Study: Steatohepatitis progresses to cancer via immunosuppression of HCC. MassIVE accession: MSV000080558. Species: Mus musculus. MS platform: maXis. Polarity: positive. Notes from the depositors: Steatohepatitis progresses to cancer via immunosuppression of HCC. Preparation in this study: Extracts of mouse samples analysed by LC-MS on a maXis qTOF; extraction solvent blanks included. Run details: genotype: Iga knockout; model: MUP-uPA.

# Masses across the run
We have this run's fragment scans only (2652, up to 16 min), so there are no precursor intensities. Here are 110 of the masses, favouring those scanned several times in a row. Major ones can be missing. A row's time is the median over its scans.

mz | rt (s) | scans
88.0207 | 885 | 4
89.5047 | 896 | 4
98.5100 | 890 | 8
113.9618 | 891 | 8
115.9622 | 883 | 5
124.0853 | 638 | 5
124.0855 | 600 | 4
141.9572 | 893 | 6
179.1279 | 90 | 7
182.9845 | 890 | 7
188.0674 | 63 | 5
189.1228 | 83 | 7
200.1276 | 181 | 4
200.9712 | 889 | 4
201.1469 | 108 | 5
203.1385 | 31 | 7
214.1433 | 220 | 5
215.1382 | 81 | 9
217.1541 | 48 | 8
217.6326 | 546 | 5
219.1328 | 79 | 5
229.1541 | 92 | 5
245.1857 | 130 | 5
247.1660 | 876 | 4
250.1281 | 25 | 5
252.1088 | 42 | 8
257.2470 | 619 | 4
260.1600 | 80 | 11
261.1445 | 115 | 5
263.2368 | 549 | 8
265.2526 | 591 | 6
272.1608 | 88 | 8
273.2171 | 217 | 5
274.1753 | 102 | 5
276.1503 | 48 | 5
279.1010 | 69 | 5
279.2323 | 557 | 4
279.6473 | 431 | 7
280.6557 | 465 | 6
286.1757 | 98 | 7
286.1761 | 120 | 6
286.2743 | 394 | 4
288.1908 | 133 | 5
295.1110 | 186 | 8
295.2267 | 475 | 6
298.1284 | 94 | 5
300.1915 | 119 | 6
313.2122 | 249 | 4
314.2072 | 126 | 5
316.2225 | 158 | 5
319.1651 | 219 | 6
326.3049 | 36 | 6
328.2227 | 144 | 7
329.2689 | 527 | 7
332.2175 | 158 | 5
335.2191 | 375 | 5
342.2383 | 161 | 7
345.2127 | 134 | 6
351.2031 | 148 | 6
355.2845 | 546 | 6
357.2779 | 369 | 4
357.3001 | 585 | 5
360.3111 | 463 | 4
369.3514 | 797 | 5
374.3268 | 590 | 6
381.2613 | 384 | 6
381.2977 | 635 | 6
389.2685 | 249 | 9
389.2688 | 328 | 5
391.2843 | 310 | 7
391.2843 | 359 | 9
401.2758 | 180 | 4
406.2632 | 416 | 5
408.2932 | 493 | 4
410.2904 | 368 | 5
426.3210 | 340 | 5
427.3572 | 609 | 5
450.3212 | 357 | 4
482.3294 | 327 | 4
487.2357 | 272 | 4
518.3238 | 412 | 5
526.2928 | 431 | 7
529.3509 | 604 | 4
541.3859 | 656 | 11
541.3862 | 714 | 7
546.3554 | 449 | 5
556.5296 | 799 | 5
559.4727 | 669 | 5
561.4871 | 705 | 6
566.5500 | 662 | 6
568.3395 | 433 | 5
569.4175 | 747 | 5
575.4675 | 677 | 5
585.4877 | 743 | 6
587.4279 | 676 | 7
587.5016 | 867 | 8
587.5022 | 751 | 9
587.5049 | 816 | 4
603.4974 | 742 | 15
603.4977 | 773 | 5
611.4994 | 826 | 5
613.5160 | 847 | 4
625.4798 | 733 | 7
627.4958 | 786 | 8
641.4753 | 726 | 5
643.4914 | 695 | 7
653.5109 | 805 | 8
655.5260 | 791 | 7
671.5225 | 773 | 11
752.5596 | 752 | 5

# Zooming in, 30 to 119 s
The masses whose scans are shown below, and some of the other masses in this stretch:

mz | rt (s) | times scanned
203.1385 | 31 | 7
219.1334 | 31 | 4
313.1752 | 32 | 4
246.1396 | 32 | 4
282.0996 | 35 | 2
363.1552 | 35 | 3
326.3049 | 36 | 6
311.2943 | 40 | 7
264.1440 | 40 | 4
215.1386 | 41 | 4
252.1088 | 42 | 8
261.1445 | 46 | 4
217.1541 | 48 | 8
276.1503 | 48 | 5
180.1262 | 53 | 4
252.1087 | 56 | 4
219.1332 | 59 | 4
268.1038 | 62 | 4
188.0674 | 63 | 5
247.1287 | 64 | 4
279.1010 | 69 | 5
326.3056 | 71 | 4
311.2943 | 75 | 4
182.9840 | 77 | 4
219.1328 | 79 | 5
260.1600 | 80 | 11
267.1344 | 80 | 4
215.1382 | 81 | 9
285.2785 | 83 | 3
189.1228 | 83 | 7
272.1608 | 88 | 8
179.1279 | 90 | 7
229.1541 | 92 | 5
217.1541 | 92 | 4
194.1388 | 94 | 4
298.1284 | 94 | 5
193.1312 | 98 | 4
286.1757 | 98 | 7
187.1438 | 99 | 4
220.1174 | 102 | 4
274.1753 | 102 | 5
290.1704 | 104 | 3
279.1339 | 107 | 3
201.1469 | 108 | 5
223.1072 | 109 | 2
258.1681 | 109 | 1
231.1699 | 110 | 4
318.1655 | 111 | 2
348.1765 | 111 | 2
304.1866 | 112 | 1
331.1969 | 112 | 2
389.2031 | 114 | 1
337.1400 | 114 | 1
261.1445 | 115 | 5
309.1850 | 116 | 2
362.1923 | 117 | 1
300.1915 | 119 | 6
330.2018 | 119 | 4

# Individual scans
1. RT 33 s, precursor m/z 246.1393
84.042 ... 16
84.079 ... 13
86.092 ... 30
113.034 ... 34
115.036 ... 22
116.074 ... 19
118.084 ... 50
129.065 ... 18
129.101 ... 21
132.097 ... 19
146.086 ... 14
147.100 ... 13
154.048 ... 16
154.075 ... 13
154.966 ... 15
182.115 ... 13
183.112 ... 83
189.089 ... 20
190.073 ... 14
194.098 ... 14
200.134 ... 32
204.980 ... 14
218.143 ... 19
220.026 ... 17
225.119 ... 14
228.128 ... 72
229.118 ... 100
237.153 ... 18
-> Losses from the precursor: H2O to 228.128, CO to 218.143, CH2O2 to 200.134. Low-mass fragments fit 129.101 C6H13N2O+.

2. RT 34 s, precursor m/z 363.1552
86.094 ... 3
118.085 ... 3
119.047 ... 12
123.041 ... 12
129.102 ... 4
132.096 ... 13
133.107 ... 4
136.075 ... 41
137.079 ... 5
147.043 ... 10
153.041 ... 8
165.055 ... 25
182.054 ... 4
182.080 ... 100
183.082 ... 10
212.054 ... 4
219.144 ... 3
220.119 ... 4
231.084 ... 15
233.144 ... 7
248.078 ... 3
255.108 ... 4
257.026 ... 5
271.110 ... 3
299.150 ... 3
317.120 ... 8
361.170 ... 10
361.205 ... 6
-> [2M+H]+ of C9H11NO3, probably Tyrosine, NC(Cc1ccc(O)cc1)C(=O)O. This ion alone may not settle the call. Confidence 0.83.
Peak formulas, by exact mass: m/z 182.080 C9H12NO3+; m/z 147.043 C9H7O2+; m/z 136.075 C8H10NO+ tyrosine immonium

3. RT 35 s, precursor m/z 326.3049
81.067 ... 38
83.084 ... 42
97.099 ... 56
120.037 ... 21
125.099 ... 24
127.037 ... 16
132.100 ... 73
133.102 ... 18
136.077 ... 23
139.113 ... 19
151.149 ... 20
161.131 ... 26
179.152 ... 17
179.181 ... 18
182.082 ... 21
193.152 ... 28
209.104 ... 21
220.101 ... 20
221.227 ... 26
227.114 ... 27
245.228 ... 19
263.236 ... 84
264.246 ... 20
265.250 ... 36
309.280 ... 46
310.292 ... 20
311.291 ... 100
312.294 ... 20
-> Composition C20H40NO2+; not identified further. Some main peaks are unassigned, so the spectrum may be mixed.

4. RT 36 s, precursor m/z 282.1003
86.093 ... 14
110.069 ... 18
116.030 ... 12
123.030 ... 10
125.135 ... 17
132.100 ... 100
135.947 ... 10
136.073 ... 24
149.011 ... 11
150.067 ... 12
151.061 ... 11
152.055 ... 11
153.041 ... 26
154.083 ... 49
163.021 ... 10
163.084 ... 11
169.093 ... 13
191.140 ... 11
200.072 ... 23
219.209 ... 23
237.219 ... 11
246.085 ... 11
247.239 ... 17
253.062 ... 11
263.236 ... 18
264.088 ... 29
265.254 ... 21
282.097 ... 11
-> Tentative composition C10H20NO6S+. The call may need more than this one scan.

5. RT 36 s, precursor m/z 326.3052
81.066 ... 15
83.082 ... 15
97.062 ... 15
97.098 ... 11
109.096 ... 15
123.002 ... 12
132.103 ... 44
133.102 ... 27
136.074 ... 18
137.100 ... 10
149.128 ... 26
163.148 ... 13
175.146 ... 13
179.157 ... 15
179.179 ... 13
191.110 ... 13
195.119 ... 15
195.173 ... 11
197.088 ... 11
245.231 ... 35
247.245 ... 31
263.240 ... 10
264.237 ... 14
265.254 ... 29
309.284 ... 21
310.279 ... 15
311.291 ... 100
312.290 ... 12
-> Composition C20H40NO2+; not identified further. Some main peaks are unassigned, so the spectrum may be mixed.

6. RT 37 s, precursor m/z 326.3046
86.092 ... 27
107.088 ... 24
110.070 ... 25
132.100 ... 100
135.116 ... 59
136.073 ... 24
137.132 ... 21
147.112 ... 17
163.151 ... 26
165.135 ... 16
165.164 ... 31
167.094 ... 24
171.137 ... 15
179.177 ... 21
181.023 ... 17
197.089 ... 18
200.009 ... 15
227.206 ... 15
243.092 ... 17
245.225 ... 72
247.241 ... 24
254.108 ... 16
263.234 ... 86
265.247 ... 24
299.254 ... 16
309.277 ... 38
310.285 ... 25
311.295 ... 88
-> Tentative composition C20H40NO2+.

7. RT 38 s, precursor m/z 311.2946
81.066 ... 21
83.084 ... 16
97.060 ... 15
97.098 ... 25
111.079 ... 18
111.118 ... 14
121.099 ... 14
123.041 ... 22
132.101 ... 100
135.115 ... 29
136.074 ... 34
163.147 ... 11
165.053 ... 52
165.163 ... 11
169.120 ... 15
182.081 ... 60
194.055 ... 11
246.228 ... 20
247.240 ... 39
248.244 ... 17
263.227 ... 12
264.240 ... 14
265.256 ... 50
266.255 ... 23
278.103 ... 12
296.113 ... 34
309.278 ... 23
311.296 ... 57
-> Low-mass fragments fit 165.163 C12H21+.

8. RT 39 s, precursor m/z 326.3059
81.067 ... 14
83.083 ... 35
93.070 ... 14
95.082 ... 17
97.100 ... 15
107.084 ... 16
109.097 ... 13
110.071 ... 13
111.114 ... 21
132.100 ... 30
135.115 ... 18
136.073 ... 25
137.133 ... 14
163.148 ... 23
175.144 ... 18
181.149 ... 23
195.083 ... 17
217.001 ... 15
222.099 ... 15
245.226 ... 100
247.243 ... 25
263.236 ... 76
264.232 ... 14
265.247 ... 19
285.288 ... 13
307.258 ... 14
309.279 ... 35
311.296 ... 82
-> Tentative composition C20H40NO2+.

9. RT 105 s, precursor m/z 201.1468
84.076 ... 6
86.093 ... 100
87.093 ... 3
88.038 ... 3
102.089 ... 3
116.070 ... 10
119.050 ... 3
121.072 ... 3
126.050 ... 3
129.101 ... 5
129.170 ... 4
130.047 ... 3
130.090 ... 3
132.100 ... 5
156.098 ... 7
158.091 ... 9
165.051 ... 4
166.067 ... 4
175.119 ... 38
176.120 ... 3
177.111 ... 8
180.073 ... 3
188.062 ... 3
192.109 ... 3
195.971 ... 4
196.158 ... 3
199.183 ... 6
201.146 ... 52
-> Low-mass fragments fit 129.101 C6H13N2O+.

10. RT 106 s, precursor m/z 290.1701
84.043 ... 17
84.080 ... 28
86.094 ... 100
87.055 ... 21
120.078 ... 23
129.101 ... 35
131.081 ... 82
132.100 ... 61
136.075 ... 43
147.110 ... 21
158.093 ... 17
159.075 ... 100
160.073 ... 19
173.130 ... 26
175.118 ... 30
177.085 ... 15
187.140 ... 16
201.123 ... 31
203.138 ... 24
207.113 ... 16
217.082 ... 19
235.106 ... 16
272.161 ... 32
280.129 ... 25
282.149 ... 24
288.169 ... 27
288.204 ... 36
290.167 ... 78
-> Low-mass fragments fit 159.075 C6H11N2O3+, 136.075 C8H10NO+, 131.081 C5H11N2O2+, 129.101 C6H13N2O+, 87.055 C3H7N2O+, 84.080 C5H10N+. Commonly read as 136.075 (tyrosine immonium), 84.080 (lysine or pipecolate immonium), though other structures fit.

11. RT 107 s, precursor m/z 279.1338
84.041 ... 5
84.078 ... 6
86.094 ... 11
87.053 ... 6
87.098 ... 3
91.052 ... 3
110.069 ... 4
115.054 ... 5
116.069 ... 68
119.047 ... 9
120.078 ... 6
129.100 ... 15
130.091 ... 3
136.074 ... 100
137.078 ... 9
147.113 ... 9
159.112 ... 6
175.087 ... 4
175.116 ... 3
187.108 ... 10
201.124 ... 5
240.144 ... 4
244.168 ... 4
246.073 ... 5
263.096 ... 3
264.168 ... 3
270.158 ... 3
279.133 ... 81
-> Tentative composition C14H19N2O4+. This scan alone may not settle the call.

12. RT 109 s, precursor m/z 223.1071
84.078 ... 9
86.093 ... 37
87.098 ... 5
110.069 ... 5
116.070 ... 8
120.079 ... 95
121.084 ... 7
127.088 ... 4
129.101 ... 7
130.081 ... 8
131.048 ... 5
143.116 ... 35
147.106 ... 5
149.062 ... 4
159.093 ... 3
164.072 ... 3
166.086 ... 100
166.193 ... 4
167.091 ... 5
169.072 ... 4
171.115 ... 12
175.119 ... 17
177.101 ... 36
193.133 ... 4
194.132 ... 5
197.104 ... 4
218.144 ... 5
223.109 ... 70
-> Losses from the precursor: CH2O2 to 177.101. Low-mass fragments fit 166.086 C9H12NO2+, 116.070 C5H10NO2+.

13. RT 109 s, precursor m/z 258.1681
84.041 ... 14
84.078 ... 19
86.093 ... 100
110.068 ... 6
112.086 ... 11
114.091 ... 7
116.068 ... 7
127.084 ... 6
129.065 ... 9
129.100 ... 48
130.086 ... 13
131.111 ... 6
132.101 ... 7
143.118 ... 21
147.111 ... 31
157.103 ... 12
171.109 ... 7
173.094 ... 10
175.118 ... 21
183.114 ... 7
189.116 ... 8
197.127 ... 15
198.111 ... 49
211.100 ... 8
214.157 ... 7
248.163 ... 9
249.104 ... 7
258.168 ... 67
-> Low-mass fragments fit 130.086 C6H12NO2+, 114.091 C6H12NO+, 112.086 C5H10N3+.

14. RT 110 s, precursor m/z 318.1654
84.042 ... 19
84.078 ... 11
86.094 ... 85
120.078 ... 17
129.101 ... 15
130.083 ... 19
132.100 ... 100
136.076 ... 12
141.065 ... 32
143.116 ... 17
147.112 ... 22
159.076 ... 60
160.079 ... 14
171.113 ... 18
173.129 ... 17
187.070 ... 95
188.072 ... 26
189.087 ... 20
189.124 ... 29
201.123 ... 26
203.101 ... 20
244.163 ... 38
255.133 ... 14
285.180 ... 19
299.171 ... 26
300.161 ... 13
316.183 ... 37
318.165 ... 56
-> Composition C13H24N3O6+; not identified further. This scan alone may not settle the call.

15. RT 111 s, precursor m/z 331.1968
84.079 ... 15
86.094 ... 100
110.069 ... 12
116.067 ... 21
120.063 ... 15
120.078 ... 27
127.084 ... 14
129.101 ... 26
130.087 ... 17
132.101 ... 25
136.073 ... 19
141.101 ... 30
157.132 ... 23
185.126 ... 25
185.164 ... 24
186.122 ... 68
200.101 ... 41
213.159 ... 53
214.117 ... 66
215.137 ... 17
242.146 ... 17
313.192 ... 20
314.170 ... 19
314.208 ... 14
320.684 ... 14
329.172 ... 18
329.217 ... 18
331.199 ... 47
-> C14H27N4O5+; most likely C14H26N4O5 as [M+H]+. No structure assigned.

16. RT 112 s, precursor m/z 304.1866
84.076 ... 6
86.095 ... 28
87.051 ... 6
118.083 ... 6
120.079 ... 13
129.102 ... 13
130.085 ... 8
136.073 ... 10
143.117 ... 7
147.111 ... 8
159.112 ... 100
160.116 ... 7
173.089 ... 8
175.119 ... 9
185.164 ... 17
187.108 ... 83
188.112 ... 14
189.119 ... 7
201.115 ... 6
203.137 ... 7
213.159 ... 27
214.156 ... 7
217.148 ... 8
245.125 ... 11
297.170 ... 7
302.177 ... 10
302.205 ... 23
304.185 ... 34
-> C13H26N3O5+; most likely C13H25N3O5 as [M+H]+. No structure assigned. Confidence 0.79.
Peak formulas, by exact mass: m/z 304.185 precursor; m/z 213.159 C11H21N2O2+; m/z 185.164 C10H21N2O+; m/z 159.112 C7H15N2O2+; m/z 147.111 C6H15N2O2+; m/z 143.117 C7H15N2O+; m/z 130.085 C6H12NO2+; m/z 129.102 C6H13N2O+

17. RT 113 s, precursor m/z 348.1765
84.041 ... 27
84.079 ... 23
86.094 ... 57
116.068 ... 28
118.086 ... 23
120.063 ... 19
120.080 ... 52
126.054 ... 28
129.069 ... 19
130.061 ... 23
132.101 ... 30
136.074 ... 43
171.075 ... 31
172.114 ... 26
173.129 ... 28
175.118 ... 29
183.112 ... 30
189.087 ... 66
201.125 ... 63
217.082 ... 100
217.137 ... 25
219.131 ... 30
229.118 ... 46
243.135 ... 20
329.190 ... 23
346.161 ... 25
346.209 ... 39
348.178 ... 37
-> Tentative composition C14H26N3O7+. Confidence 0.56.
Peak formulas, by exact mass: m/z 348.178 precursor; m/z 217.082 C8H13N2O5+; m/z 201.125 C12H15N3+•; m/z 189.087 C7H13N2O4+; m/z 183.112 C9H15N2O2+; m/z 173.129 C8H17N2O2+; m/z 171.075 C7H11N2O3+; m/z 136.074 C8H10NO+; m/z 132.101 C6H14NO2+; m/z 130.061 C4H8N3O2+; m/z 129.069 C10H9+; m/z 126.054 C6H8NO2+; m/z 120.080 C8H10N+; m/z 118.086 C5H12NO2+
Structure candidates for C14H25N3O7 [M+H]+, most likely first: 8% Glu-Ser-Ile, CCC(C)C(NC(=O)C(CO)NC(=O)C(N)CCC(=O)O)C(=O)O; 6% Ser-Glu-Ile, CCC(C)C(NC(=O)C(CCC(=O)O)NC(=O)C(N)CO)C(=O)O; 4% Ile-Glu-Ser, CCC(C)C(N)C(=O)NC(CCC(=O)O)C(=O)NC(CO)C(=O)O; 4% Leu-Asp-Thr, CC(C)CC(N)C(=O)NC(CC(=O)O)C(=O)NC(C(=O)O)C(C)O; 78% something else

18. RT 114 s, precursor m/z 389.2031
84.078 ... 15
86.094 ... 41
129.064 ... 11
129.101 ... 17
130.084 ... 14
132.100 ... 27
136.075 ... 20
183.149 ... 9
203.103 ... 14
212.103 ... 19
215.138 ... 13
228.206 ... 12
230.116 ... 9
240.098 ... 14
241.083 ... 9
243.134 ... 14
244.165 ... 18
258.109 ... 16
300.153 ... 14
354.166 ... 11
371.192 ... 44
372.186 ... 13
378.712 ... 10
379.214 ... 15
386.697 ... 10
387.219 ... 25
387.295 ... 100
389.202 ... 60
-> C16H29N4O7+; most likely C16H28N4O7 as [M+H]+. No structure assigned.

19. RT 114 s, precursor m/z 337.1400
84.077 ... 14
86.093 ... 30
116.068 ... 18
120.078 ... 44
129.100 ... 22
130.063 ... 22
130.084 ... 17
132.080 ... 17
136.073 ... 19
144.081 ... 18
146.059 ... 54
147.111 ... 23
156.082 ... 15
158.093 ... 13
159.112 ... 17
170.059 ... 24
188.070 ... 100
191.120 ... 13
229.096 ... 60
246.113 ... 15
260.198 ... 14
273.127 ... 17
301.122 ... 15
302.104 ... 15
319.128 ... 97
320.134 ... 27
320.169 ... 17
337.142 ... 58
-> Losses from the precursor: H2O to 319.128. Low-mass fragments fit 159.112 C7H15N2O2+, 146.059 C9H8NO+.

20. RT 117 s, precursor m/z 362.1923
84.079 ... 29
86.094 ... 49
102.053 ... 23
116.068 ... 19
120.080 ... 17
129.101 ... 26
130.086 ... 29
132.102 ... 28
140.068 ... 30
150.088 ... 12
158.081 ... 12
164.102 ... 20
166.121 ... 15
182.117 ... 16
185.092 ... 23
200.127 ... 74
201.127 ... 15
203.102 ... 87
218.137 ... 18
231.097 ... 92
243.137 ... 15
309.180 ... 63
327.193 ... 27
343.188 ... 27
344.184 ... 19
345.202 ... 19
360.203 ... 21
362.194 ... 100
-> Low-mass fragments fit 158.081 C7H12NO3+, 120.080 C8H10N+. Commonly read as 120.080 (phenylalanine immonium), though other structures fit. Tentative formulas, best first: C15H28N3O7+, score 0.29.

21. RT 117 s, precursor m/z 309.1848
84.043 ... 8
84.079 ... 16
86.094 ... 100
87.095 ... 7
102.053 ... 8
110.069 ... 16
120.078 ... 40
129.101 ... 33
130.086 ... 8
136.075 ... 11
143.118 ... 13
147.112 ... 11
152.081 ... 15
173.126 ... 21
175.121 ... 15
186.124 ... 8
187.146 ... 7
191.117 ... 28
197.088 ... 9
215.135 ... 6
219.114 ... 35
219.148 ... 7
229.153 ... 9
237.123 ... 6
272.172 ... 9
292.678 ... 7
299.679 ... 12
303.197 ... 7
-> Low-mass fragments fit 147.112 C6H15N2O2+.

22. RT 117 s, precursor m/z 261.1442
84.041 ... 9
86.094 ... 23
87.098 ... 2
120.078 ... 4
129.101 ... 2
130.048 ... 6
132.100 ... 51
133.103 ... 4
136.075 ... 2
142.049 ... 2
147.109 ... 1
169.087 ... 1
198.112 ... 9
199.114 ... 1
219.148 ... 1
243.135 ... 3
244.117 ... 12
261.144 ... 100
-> Composition C11H21N2O5+; not identified further. This scan alone may not settle the call.

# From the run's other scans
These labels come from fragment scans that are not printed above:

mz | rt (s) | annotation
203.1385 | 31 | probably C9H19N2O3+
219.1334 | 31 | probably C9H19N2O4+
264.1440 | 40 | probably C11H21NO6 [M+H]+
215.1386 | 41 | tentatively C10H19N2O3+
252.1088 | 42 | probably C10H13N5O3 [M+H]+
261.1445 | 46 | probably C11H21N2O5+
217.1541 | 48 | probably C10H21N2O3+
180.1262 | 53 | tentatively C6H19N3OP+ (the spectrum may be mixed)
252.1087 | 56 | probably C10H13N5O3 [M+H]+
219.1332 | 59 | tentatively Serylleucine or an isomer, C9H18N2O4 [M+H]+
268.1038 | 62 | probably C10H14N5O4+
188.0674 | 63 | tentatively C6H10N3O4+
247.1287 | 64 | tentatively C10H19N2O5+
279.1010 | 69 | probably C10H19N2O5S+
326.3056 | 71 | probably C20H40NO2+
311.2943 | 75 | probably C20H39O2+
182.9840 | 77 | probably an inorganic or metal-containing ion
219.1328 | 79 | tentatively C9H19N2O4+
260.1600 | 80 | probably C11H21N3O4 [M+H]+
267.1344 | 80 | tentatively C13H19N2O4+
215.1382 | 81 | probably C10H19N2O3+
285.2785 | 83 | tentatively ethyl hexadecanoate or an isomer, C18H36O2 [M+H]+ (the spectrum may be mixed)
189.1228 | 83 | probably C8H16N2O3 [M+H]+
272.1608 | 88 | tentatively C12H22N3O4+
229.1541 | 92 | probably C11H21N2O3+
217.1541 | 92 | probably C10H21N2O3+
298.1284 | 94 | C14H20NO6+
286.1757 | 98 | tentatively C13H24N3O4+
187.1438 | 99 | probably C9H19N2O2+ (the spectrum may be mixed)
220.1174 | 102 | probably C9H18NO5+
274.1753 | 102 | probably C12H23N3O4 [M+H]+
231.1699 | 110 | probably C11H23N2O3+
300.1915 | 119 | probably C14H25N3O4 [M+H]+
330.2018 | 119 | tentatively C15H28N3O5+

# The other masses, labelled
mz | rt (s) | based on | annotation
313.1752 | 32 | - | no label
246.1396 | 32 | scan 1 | no label
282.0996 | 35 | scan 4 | tentatively C10H20NO6S+
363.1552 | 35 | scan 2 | likely Tyrosine, C9H11NO3 [2M+H]+
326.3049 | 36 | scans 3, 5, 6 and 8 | probably C20H40NO2+ (the spectrum may be mixed)
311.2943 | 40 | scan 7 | no label
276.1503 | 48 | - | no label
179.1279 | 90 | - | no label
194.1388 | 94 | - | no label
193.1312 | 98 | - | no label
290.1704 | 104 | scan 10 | no label
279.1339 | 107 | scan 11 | tentatively C14H19N2O4+
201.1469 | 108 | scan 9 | no label
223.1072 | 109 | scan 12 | no label
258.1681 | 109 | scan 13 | no label
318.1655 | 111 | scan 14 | probably C13H24N3O6+
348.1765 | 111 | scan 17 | tentatively C14H26N3O7+
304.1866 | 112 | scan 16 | probably C13H25N3O5 [M+H]+
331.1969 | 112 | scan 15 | probably C14H26N4O5 [M+H]+
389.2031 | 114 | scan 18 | probably C16H28N4O7 [M+H]+
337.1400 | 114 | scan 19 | no label
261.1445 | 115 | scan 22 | probably C11H21N2O5+
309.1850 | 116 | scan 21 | no label
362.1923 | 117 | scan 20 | no label